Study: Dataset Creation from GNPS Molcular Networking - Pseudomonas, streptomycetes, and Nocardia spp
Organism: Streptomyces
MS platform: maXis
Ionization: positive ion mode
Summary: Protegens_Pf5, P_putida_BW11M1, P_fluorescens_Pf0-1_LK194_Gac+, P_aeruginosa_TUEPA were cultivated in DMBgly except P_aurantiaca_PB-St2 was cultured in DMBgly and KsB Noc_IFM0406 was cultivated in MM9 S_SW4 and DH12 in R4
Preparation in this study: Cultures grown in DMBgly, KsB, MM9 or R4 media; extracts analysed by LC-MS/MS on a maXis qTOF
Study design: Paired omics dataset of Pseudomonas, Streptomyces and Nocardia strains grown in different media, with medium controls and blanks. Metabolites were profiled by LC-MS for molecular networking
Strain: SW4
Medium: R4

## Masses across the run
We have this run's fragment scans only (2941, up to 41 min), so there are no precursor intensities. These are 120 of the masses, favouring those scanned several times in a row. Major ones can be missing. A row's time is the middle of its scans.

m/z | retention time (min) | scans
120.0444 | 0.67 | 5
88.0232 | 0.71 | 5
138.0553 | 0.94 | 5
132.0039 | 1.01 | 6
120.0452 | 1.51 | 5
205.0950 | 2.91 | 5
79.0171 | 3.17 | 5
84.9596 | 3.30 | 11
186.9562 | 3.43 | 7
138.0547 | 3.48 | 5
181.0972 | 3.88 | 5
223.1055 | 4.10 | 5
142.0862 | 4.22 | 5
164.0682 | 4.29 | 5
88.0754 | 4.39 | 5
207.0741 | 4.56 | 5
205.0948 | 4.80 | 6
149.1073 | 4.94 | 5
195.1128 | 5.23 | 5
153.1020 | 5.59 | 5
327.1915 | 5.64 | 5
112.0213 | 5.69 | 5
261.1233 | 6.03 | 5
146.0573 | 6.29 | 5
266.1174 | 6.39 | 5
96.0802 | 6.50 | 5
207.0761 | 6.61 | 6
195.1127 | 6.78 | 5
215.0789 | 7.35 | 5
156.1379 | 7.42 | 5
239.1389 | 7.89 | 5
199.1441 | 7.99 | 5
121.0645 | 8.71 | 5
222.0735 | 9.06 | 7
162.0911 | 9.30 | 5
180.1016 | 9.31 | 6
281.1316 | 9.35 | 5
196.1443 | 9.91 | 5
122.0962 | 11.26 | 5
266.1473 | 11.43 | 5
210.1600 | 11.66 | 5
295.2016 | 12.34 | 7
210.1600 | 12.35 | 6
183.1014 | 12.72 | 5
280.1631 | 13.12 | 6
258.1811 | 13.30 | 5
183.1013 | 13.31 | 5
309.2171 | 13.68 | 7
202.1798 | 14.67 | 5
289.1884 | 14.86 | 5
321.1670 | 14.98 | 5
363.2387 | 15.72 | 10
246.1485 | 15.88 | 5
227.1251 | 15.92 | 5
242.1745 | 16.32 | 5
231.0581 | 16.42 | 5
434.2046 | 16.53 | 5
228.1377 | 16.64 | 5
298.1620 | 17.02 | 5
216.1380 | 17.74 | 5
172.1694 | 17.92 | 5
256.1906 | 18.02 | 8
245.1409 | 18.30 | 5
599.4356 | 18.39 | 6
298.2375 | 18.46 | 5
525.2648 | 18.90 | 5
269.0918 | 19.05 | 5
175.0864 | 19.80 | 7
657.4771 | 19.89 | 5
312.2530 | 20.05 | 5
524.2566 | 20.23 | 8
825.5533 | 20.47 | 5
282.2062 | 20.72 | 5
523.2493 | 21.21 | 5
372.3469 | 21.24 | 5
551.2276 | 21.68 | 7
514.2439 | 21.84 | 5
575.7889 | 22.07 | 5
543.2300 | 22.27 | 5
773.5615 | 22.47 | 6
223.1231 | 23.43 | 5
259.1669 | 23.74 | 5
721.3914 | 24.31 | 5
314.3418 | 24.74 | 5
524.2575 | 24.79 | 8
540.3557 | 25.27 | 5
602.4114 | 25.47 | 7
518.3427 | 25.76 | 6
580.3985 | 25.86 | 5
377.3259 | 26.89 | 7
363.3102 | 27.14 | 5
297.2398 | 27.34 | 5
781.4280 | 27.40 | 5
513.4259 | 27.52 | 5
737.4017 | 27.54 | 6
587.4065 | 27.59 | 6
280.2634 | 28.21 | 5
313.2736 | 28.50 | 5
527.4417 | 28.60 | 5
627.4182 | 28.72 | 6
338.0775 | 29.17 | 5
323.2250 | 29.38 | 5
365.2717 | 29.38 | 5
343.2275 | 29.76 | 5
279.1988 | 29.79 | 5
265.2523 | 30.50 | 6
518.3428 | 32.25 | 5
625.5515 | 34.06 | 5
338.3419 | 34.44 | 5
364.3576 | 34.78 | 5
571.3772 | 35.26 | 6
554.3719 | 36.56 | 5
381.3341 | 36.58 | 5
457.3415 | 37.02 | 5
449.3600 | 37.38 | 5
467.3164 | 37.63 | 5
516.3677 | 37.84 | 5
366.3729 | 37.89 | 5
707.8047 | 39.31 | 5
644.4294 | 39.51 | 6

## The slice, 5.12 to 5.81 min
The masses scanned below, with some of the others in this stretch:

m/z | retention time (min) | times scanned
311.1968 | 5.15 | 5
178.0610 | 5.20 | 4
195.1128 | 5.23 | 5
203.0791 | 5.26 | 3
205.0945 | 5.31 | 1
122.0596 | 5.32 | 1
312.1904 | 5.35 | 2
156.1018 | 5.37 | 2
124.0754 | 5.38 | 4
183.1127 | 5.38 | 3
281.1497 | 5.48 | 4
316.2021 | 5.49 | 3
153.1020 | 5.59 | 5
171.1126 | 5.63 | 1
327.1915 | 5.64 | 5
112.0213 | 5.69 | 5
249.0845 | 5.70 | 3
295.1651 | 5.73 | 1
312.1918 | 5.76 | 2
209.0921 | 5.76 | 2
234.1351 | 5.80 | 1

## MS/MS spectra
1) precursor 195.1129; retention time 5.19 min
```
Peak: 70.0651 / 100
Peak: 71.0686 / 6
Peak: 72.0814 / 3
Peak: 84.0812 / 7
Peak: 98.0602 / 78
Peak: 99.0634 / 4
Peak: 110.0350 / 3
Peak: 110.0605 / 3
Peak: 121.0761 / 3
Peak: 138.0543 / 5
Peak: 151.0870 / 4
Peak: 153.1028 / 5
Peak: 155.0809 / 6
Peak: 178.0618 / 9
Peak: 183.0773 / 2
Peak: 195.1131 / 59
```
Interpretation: Composition C10H15N2O2+; not identified further. Confidence 0.99.
Fragment ions: m/z 195.1131 C10H15N2O2+ (precursor) | m/z 155.0809 C7H11N2O2+ loss of C3H4 | m/z 153.1028 C8H13N2O+ loss of C2H2O | m/z 138.0543 C7H8NO2+ loss of C3H7N | m/z 98.0602 C5H8NO+ loss of C5H7NO | m/z 84.0812 C5H10N+ | m/z 70.0651 C4H8N+

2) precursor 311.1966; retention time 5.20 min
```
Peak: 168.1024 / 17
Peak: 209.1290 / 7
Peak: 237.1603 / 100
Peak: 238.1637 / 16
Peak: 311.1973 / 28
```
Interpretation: C16H27N2O4+; most likely C16H26N2O4 as [M+H]+. No structure assigned. Confidence 0.86.
Fragment ions: m/z 311.1973 C16H27N2O4+ (precursor) | m/z 237.1603 C13H21N2O2+ loss of C3H6O2 | m/z 209.1290 C11H17N2O2+ | m/z 168.1024 C9H14NO2+

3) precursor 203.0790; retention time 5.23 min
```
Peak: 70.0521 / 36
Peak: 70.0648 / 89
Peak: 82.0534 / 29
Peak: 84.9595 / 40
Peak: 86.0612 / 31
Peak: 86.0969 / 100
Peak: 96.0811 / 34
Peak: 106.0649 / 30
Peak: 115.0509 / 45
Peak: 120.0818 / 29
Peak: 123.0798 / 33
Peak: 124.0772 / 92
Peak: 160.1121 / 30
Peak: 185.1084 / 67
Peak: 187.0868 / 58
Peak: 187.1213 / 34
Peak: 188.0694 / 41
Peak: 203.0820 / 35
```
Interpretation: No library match. Formula: undetermined. Fragments with one fitting formula: 115.0509 C4H7N2O2+, 106.0649 C7H8N+, 96.0811 C6H10N+, 70.0648 C4H8N+. Commonly read as 70.0648 (proline immonium), though other structures fit.

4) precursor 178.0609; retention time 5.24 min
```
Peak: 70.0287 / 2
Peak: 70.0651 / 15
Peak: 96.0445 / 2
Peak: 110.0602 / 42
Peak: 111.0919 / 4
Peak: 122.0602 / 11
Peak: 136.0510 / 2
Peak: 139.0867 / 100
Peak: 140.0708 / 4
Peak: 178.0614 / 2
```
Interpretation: Tentative composition C8H8N3O2+. Some main peaks are unassigned, so the spectrum may be mixed.

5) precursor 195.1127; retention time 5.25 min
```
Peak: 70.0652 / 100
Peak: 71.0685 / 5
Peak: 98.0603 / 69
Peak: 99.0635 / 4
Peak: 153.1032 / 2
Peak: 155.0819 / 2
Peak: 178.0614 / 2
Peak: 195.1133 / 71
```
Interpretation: Composition C10H15N2O2+; not identified further. Confidence 1.00.
Fragment ions: m/z 195.1133 C10H15N2O2+ (precursor) | m/z 98.0603 C5H8NO+ loss of C5H7NO | m/z 70.0652 C4H8N+

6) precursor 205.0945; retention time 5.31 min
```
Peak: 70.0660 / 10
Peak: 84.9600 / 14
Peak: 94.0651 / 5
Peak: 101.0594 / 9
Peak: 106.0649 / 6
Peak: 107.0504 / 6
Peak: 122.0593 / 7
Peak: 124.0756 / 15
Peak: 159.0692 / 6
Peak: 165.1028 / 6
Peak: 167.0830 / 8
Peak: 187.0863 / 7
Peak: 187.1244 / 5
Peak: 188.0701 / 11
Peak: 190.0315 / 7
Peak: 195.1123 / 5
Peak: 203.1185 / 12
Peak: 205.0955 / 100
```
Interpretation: Composition C9H14N2NaO2+; not identified further. Another ion of the same compound would help confirm this.

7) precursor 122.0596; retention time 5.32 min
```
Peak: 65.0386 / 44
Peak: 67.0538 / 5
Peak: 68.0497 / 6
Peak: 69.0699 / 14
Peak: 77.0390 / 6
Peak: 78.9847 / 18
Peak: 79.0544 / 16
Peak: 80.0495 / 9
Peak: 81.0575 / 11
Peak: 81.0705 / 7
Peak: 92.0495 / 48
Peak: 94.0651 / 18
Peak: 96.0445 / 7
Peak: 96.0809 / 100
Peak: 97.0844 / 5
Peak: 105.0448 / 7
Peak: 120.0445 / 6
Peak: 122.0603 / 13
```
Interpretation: Composition C7H8NO+; not identified further. Confidence 1.00.
Fragment ions: m/z 122.0603 C7H8NO+ (precursor) | m/z 96.0445 C5H6NO+ loss of C2H2 | m/z 94.0651 C6H8N+ loss of CO | m/z 92.0495 C6H6N+ loss of CH2O | m/z 80.0495 C5H6N+ loss of C2H2O | m/z 79.0544 C6H7+ loss of HNCO | m/z 77.0390 C6H5+ loss of CH3NO | m/z 68.0497 C4H6N+ loss of C3H2O | m/z 67.0538 C5H7+ loss of C2HNO | m/z 65.0386 C5H5+ loss of C2H3NO

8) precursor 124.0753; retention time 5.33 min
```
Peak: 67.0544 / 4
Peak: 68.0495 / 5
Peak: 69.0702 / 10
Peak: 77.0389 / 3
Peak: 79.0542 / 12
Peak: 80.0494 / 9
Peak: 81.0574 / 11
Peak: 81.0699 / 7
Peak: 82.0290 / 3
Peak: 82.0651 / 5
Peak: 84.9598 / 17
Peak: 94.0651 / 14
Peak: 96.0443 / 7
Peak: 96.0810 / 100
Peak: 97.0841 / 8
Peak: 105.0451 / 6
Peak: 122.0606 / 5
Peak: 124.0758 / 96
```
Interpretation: C7H10NO+; most likely C7H9NO as [M+H]+. No structure assigned. Confidence 0.86.
Fragment ions: m/z 124.0758 C7H10NO+ (precursor) | m/z 96.0810 C6H10N+ loss of CO | m/z 96.0443 C5H6NO+ loss of C2H4 | m/z 94.0651 C6H8N+ loss of CH2O | m/z 82.0651 C5H8N+ loss of C2H2O | m/z 81.0699 C6H9+ loss of HNCO | m/z 80.0494 C5H6N+ loss of C2H4O | m/z 79.0542 C6H7+ loss of CH3NO | m/z 69.0702 C5H9+ loss of C2HNO | m/z 68.0495 C4H6N+ loss of C3H4O

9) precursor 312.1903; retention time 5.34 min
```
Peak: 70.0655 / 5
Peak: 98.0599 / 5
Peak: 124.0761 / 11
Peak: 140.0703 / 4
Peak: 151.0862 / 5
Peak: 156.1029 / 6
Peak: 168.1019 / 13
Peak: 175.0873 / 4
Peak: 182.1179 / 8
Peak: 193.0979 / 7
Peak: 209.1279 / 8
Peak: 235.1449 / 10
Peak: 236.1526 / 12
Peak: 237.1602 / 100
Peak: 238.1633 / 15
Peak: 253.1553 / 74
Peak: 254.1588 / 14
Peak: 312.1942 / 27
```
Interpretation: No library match. Formula: undetermined. Precursor loses C2H5NO2 to 237.1602. Fragments with one fitting formula: 124.0761 C7H10NO+.

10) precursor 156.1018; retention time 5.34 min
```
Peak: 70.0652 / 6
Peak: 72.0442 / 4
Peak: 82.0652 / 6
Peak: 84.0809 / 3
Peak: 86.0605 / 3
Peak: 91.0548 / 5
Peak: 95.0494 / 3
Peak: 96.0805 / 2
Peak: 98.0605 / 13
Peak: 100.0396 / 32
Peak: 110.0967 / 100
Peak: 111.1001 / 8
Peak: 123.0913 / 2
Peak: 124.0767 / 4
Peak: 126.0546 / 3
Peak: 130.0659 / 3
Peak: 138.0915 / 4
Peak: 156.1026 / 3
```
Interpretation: C8H14NO2+; most likely C8H13NO2 as [M+H]+. No structure assigned. Confidence 0.98.
Fragment ions: m/z 156.1026 C8H14NO2+ (precursor) | m/z 124.0767 C7H10NO+ loss of CH4O | m/z 110.0967 C7H12N+ loss of CH2O2 | m/z 100.0396 C4H6NO2+ loss of C4H8 | m/z 98.0605 C5H8NO+ loss of C3H6O | m/z 91.0548 C7H7+ | m/z 82.0652 C5H8N+ loss of C3H6O2 | m/z 72.0442 C3H6NO+ loss of C5H8O | m/z 70.0652 C4H8N+ loss of C4H6O2

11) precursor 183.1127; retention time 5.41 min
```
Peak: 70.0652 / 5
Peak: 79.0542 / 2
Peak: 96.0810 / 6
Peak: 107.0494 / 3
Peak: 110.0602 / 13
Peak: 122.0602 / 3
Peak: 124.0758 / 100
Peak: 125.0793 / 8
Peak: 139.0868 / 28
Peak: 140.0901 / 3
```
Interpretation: C9H15N2O2+; most likely C9H14N2O2 as [M+H]+. No structure assigned. Confidence 0.91.
Fragment ions: m/z 139.0868 C7H11N2O+ loss of C2H4O | m/z 124.0758 C7H10NO+ loss of C2H5NO | m/z 110.0602 C6H8NO+ loss of C3H7NO | m/z 96.0810 C6H10N+ loss of C3H5NO2 | m/z 70.0652 C4H8N+

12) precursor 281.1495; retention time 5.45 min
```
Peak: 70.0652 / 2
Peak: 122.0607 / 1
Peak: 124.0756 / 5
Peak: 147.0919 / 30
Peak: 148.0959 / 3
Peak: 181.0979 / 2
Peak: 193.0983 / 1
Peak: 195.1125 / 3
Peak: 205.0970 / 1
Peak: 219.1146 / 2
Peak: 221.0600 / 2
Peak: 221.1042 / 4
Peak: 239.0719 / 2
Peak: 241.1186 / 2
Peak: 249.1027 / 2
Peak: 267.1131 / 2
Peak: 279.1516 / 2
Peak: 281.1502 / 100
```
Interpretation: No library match. Formula candidates: C14H21N2O4+ 0.40. Fragments with one fitting formula: 147.0919 C9H11N2+, 124.0756 C7H10NO+, 70.0652 C4H8N+.

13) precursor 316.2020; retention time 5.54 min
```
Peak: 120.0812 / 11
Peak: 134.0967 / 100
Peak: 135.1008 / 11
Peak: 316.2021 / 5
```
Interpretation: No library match. Formula candidates: C18H26N3O2+ 0.89. Top candidate: [M+H]+ of C18H25N3O2. Under C18H26N3O2+: fragments: 134.0967 C9H12N+, 120.0812 C8H10N+.

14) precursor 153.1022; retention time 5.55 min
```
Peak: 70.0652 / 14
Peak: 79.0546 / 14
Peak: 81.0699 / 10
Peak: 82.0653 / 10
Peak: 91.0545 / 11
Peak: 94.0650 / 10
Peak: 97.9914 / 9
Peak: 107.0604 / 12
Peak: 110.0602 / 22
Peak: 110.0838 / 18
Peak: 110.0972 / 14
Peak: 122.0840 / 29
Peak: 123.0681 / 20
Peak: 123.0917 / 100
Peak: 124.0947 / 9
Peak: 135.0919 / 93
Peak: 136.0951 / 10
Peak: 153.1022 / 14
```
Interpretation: Composition C8H13N2O+; not identified further. Confidence 0.99.
Fragment ions: m/z 153.1022 C8H13N2O+ (precursor) | m/z 135.0919 C8H11N2+ loss of H2O | m/z 123.0917 C7H11N2+ loss of CH2O | m/z 123.0681 C7H9NO+• | m/z 122.0840 C7H10N2+• | m/z 110.0972 C7H12N+ loss of HNCO | m/z 110.0602 C6H8NO+ loss of C2H5N | m/z 107.0604 C6H7N2+ loss of C2H6O | m/z 94.0650 C6H8N+ loss of C2H5NO | m/z 91.0545 C7H7+ loss of CH6N2O | m/z 82.0653 C5H8N+ loss of C3H5NO | m/z 81.0699 C6H9+ loss of C2H4N2O | m/z 79.0546 C6H7+ loss of C2H6N2O | m/z 70.0652 C4H8N+ loss of C4H5NO

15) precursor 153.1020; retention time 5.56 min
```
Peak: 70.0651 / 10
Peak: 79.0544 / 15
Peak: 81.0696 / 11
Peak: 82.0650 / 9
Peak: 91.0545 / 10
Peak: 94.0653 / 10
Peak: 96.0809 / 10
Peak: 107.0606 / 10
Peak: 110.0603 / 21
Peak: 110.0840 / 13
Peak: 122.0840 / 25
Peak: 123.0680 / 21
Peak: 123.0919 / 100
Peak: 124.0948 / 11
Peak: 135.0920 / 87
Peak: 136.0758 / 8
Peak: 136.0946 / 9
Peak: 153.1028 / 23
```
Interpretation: C8H13N2O+; most likely C8H12N2O as [M+H]+. No structure assigned. Confidence 0.96.
Fragment ions: m/z 153.1028 C8H13N2O+ (precursor) | m/z 136.0758 C8H10NO+ loss of NH3 | m/z 135.0920 C8H11N2+ loss of H2O | m/z 123.0919 C7H11N2+ loss of CH2O | m/z 123.0680 C7H9NO+• | m/z 122.0840 C7H10N2+• | m/z 110.0603 C6H8NO+ loss of C2H5N | m/z 107.0606 C6H7N2+ loss of C2H6O | m/z 96.0809 C6H10N+ loss of C2H3NO | m/z 94.0653 C6H8N+ loss of C2H5NO | m/z 91.0545 C7H7+ loss of CH6N2O | m/z 82.0650 C5H8N+ loss of C3H5NO | m/z 81.0696 C6H9+ loss of C2H4N2O | m/z 79.0544 C6H7+ loss of C2H6N2O | m/z 70.0651 C4H8N+ loss of C4H5NO
Candidates for C8H12N2O [M+H]+, with the chance of each: 2-(3,6-dimethylpyrazin-2-yl)ethanol, Cc1cnc(C)c(CCO)n1, p=10% | 2-(5,6-dimethylpyrazin-2-yl)ethanol, Cc1ncc(CCO)nc1C, p=7% | Cc1cnc(CCO)c(C)n1 (in silico), p=5% | something else, p=78%

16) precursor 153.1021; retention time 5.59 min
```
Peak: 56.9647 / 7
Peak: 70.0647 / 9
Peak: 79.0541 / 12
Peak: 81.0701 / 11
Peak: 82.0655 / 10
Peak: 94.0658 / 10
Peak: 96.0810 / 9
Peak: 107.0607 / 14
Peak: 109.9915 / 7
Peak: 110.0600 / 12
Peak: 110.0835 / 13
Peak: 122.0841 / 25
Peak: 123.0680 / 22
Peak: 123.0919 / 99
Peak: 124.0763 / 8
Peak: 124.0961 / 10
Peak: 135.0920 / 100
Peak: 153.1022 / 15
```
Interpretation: Composition C8H13N2O+; not identified further. Confidence 1.00.
Fragment ions: m/z 153.1022 C8H13N2O+ (precursor) | m/z 135.0920 C8H11N2+ loss of H2O | m/z 124.0763 C7H10NO+ loss of CH3N | m/z 123.0919 C7H11N2+ loss of CH2O | m/z 123.0680 C7H9NO+• | m/z 122.0841 C7H10N2+• | m/z 110.0600 C6H8NO+ loss of C2H5N | m/z 107.0607 C6H7N2+ loss of C2H6O | m/z 96.0810 C6H10N+ loss of C2H3NO | m/z 94.0658 C6H8N+ loss of C2H5NO | m/z 82.0655 C5H8N+ loss of C3H5NO | m/z 81.0701 C6H9+ loss of C2H4N2O | m/z 79.0541 C6H7+ loss of C2H6N2O | m/z 70.0647 C4H8N+ loss of C4H5NO

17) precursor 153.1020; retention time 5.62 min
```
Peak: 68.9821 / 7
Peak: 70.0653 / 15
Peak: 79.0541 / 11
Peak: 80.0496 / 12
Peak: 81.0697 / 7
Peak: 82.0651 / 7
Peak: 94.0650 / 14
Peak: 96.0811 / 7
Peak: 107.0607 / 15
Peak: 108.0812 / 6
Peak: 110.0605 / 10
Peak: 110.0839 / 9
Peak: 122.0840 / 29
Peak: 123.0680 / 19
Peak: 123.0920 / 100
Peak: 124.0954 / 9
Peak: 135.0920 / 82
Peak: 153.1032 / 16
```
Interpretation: Composition C8H13N2O+; not identified further. Confidence 1.00.
Fragment ions: m/z 153.1032 C8H13N2O+ (precursor) | m/z 135.0920 C8H11N2+ loss of H2O | m/z 123.0920 C7H11N2+ loss of CH2O | m/z 123.0680 C7H9NO+• | m/z 122.0840 C7H10N2+• | m/z 110.0605 C6H8NO+ loss of C2H5N | m/z 108.0812 C7H10N+ loss of CH3NO | m/z 107.0607 C6H7N2+ loss of C2H6O | m/z 96.0811 C6H10N+ loss of C2H3NO | m/z 94.0650 C6H8N+ loss of C2H5NO | m/z 82.0651 C5H8N+ loss of C3H5NO | m/z 81.0697 C6H9+ loss of C2H4N2O | m/z 80.0496 C5H6N+ loss of C3H7NO | m/z 79.0541 C6H7+ loss of C2H6N2O | m/z 70.0653 C4H8N+ loss of C4H5NO

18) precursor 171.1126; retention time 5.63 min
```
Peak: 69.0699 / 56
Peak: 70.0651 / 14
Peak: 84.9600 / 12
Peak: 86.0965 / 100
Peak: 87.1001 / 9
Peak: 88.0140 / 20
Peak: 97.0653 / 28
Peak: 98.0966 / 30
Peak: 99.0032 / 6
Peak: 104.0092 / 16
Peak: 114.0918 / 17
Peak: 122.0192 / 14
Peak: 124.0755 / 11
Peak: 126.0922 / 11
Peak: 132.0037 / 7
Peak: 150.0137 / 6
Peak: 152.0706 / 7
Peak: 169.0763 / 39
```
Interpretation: C8H15N2O2+; most likely C8H14N2O2 as [M+H]+. No structure assigned. Confidence 0.98. Likely class: Carboxylic acids and derivatives.
Fragment ions: m/z 126.0922 C7H12NO+ loss of CH3NO | m/z 124.0755 C7H10NO+ loss of CH5NO | m/z 114.0918 C6H12NO+ loss of C2H3NO | m/z 98.0966 C6H12N+ loss of C2H3NO2 | m/z 97.0653 C6H9O+ loss of C2H6N2O | m/z 86.0965 C5H12N+ loss of C3H3NO2 | m/z 70.0651 C4H8N+ | m/z 69.0699 C5H9+
Candidates for C8H14N2O2 [M+H]+, with the chance of each: 3-(2-methylpropyl)piperazine-2,5-dione, CC(C)CC1NC(=O)CNC1=O, p=10% | something else, p=90%

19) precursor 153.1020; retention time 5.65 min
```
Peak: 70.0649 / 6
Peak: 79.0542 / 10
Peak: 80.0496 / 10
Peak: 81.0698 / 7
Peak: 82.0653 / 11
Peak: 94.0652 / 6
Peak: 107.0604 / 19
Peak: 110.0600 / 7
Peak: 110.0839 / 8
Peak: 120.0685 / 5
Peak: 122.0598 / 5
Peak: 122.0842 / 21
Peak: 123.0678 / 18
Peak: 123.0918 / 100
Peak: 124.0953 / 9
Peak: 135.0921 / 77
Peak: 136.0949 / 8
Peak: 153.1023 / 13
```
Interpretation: Composition C8H13N2O+; not identified further. Confidence 1.00. Likely class: Diazines.
Fragment ions: m/z 153.1023 C8H13N2O+ (precursor) | m/z 135.0921 C8H11N2+ loss of H2O | m/z 123.0918 C7H11N2+ loss of CH2O | m/z 123.0678 C7H9NO+• | m/z 122.0842 C7H10N2+• | m/z 122.0598 C7H8NO+ loss of CH5N | m/z 110.0600 C6H8NO+ loss of C2H5N | m/z 107.0604 C6H7N2+ loss of C2H6O | m/z 94.0652 C6H8N+ loss of C2H5NO | m/z 82.0653 C5H8N+ loss of C3H5NO | m/z 81.0698 C6H9+ loss of C2H4N2O | m/z 80.0496 C5H6N+ loss of C3H7NO | m/z 79.0542 C6H7+ loss of C2H6N2O | m/z 70.0649 C4H8N+ loss of C4H5NO

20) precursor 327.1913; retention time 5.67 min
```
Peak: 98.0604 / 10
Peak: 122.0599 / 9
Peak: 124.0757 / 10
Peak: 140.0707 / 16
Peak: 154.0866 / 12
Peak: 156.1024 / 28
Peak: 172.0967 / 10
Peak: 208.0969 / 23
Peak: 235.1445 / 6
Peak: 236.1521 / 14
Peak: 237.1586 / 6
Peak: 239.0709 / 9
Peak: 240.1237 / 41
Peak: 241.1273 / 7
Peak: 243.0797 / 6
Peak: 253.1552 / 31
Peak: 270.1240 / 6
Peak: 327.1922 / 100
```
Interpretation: Ion C16H27N2O5+; neutral C16H26N2O5, RDBE 5; structure open.
Fragment ions: m/z 327.1922 C16H27N2O5+ (precursor) | m/z 253.1552 C13H21N2O3+ loss of C3H6O2 | m/z 240.1237 C12H18NO4+ loss of C4H9NO | m/z 236.1521 C13H20N2O2+• | m/z 235.1445 C13H19N2O2+ loss of C3H8O3 | m/z 208.0969 C11H14NO3+ | m/z 172.0967 C8H14NO3+ | m/z 156.1024 C8H14NO2+ | m/z 154.0866 C8H12NO2+ | m/z 140.0707 C7H10NO2+ | m/z 124.0757 C7H10NO+ | m/z 122.0599 C7H8NO+ | m/z 98.0604 C5H8NO+

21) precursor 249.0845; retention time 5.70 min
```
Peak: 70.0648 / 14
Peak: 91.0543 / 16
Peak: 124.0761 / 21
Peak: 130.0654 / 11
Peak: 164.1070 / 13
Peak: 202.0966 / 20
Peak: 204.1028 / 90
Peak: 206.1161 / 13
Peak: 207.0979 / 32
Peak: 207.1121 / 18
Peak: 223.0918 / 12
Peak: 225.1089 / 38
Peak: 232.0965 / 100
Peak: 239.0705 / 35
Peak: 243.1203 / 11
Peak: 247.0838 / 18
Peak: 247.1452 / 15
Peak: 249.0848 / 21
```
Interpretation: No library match. Formula: undetermined. Fragments with one fitting formula: 124.0761 C7H10NO+, 91.0543 C7H7+, 70.0648 C4H8N+. Commonly read as 91.0543 (benzyl or tropylium), though other structures fit.

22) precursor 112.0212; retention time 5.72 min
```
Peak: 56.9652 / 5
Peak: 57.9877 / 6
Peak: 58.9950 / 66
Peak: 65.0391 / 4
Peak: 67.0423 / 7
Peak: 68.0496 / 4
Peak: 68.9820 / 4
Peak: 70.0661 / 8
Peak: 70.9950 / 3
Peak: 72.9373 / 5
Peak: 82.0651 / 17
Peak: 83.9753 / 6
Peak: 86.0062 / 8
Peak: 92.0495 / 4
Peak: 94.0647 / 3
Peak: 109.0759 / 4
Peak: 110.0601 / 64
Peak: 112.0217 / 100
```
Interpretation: Tentative composition C5H6NS+.

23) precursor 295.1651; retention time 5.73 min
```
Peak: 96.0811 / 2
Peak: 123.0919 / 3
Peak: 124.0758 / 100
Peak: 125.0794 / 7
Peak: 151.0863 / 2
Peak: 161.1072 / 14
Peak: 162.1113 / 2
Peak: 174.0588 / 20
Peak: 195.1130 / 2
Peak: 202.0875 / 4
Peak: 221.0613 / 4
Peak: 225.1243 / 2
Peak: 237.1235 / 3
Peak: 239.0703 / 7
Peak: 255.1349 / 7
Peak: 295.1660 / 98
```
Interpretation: Tentative composition C15H23N2O4+. Confidence 0.63.
Fragment ions: m/z 295.1660 C15H23N2O4+ (precursor) | m/z 255.1349 C12H19N2O4+ loss of C3H4 | m/z 161.1072 C10H13N2+ | m/z 124.0758 C7H10NO+

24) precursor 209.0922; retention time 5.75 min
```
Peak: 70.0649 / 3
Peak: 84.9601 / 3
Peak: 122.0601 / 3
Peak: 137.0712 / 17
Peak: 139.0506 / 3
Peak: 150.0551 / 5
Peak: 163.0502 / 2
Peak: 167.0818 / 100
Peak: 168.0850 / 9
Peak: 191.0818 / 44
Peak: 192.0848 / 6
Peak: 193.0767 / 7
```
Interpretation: C10H13N2O3+; most likely C10H12N2O3 as [M+H]+. No structure assigned. Confidence 0.96.
Fragment ions: m/z 191.0818 C10H11N2O2+ loss of H2O | m/z 167.0818 C8H11N2O2+ loss of C2H2O | m/z 150.0551 C8H8NO2+ loss of C2H5NO | m/z 137.0712 C7H9N2O+ loss of C3H4O2

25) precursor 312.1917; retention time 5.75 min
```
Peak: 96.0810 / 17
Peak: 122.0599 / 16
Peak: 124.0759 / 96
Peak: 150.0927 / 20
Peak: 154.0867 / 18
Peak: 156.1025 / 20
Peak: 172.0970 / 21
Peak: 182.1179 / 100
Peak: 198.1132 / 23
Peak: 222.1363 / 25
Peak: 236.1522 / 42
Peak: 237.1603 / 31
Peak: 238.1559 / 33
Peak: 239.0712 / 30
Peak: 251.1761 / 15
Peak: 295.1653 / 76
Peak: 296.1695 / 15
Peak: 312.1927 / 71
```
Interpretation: Formula C15H25N3O4 ([M+H]+), rings plus double bonds: 5. No structure assigned.
Fragment ions: m/z 312.1927 C15H26N3O4+ (precursor) | m/z 295.1653 C15H23N2O4+ loss of NH3 | m/z 251.1761 C14H23N2O2+ loss of CH3NO2 | m/z 238.1559 C12H20N3O2+ loss of C3H6O2 | m/z 237.1603 C13H21N2O2+ loss of C2H5NO2 | m/z 236.1522 C13H20N2O2+• | m/z 222.1363 C12H18N2O2+• | m/z 198.1132 C10H16NO3+ | m/z 182.1179 C10H16NO2+ | m/z 172.0970 C8H14NO3+ | m/z 156.1025 C8H14NO2+ | m/z 154.0867 C8H12NO2+ | m/z 124.0759 C7H10NO+ | m/z 122.0599 C7H8NO+ | m/z 96.0810 C6H10N+

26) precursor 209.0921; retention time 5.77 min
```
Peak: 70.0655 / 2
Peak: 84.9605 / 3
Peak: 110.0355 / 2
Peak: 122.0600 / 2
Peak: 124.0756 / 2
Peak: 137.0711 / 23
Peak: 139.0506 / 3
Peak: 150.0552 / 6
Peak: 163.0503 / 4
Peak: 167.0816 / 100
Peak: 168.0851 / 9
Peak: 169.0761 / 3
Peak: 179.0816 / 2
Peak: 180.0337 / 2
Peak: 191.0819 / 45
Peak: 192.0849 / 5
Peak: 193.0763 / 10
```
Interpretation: C10H13N2O3+; most likely C10H12N2O3 as [M+H]+. No structure assigned. Confidence 0.96.
Fragment ions: m/z 191.0819 C10H11N2O2+ loss of H2O | m/z 167.0816 C8H11N2O2+ loss of C2H2O | m/z 150.0552 C8H8NO2+ loss of C2H5NO | m/z 137.0711 C7H9N2O+ loss of C3H4O2

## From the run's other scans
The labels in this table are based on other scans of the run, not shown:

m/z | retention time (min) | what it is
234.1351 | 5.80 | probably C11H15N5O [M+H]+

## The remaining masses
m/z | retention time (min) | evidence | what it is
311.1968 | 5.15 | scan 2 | probably C16H26N2O4 [M+H]+
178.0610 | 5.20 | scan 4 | tentatively C8H8N3O2+ (the spectrum may be mixed)
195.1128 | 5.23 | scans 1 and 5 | C10H15N2O2+
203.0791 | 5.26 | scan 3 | unknown
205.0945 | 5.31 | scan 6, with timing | probably [M+Na]+ of the molecule that gives 183.1127 (C9H14N2O2)
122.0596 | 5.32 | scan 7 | C7H8NO+
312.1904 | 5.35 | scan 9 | unknown
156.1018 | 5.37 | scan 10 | probably C8H13NO2 [M+H]+
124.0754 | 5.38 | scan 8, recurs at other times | probably C7H9NO [M+H]+ (perhaps background, or a peak's tail)
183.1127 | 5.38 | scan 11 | probably C9H14N2O2 [M+H]+
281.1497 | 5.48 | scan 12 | unknown
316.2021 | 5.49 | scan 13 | unknown
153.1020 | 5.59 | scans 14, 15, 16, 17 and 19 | probably C8H12N2O [M+H]+
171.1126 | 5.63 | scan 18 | probably C8H14N2O2 [M+H]+
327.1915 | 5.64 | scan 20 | C16H27N2O5+
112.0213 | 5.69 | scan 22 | tentatively C5H6NS+
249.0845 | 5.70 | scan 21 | unknown
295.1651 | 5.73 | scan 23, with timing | probably [M+H-NH3]+ of the molecule that gives 312.1918 (C15H25N3O4)
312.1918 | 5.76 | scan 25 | probably C15H25N3O4 [M+H]+
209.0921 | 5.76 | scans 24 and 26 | probably C10H12N2O3 [M+H]+

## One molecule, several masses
- At 5.38 min, 2 masses probably come from one molecule, C9H14N2O2: 183.1127 [M+H]+ and 205.0945 [M+Na]+.
- At 5.76 min, 2 masses probably come from one molecule, C15H25N3O4: 312.1918 [M+H]+ and 295.1651 [M+H-NH3]+.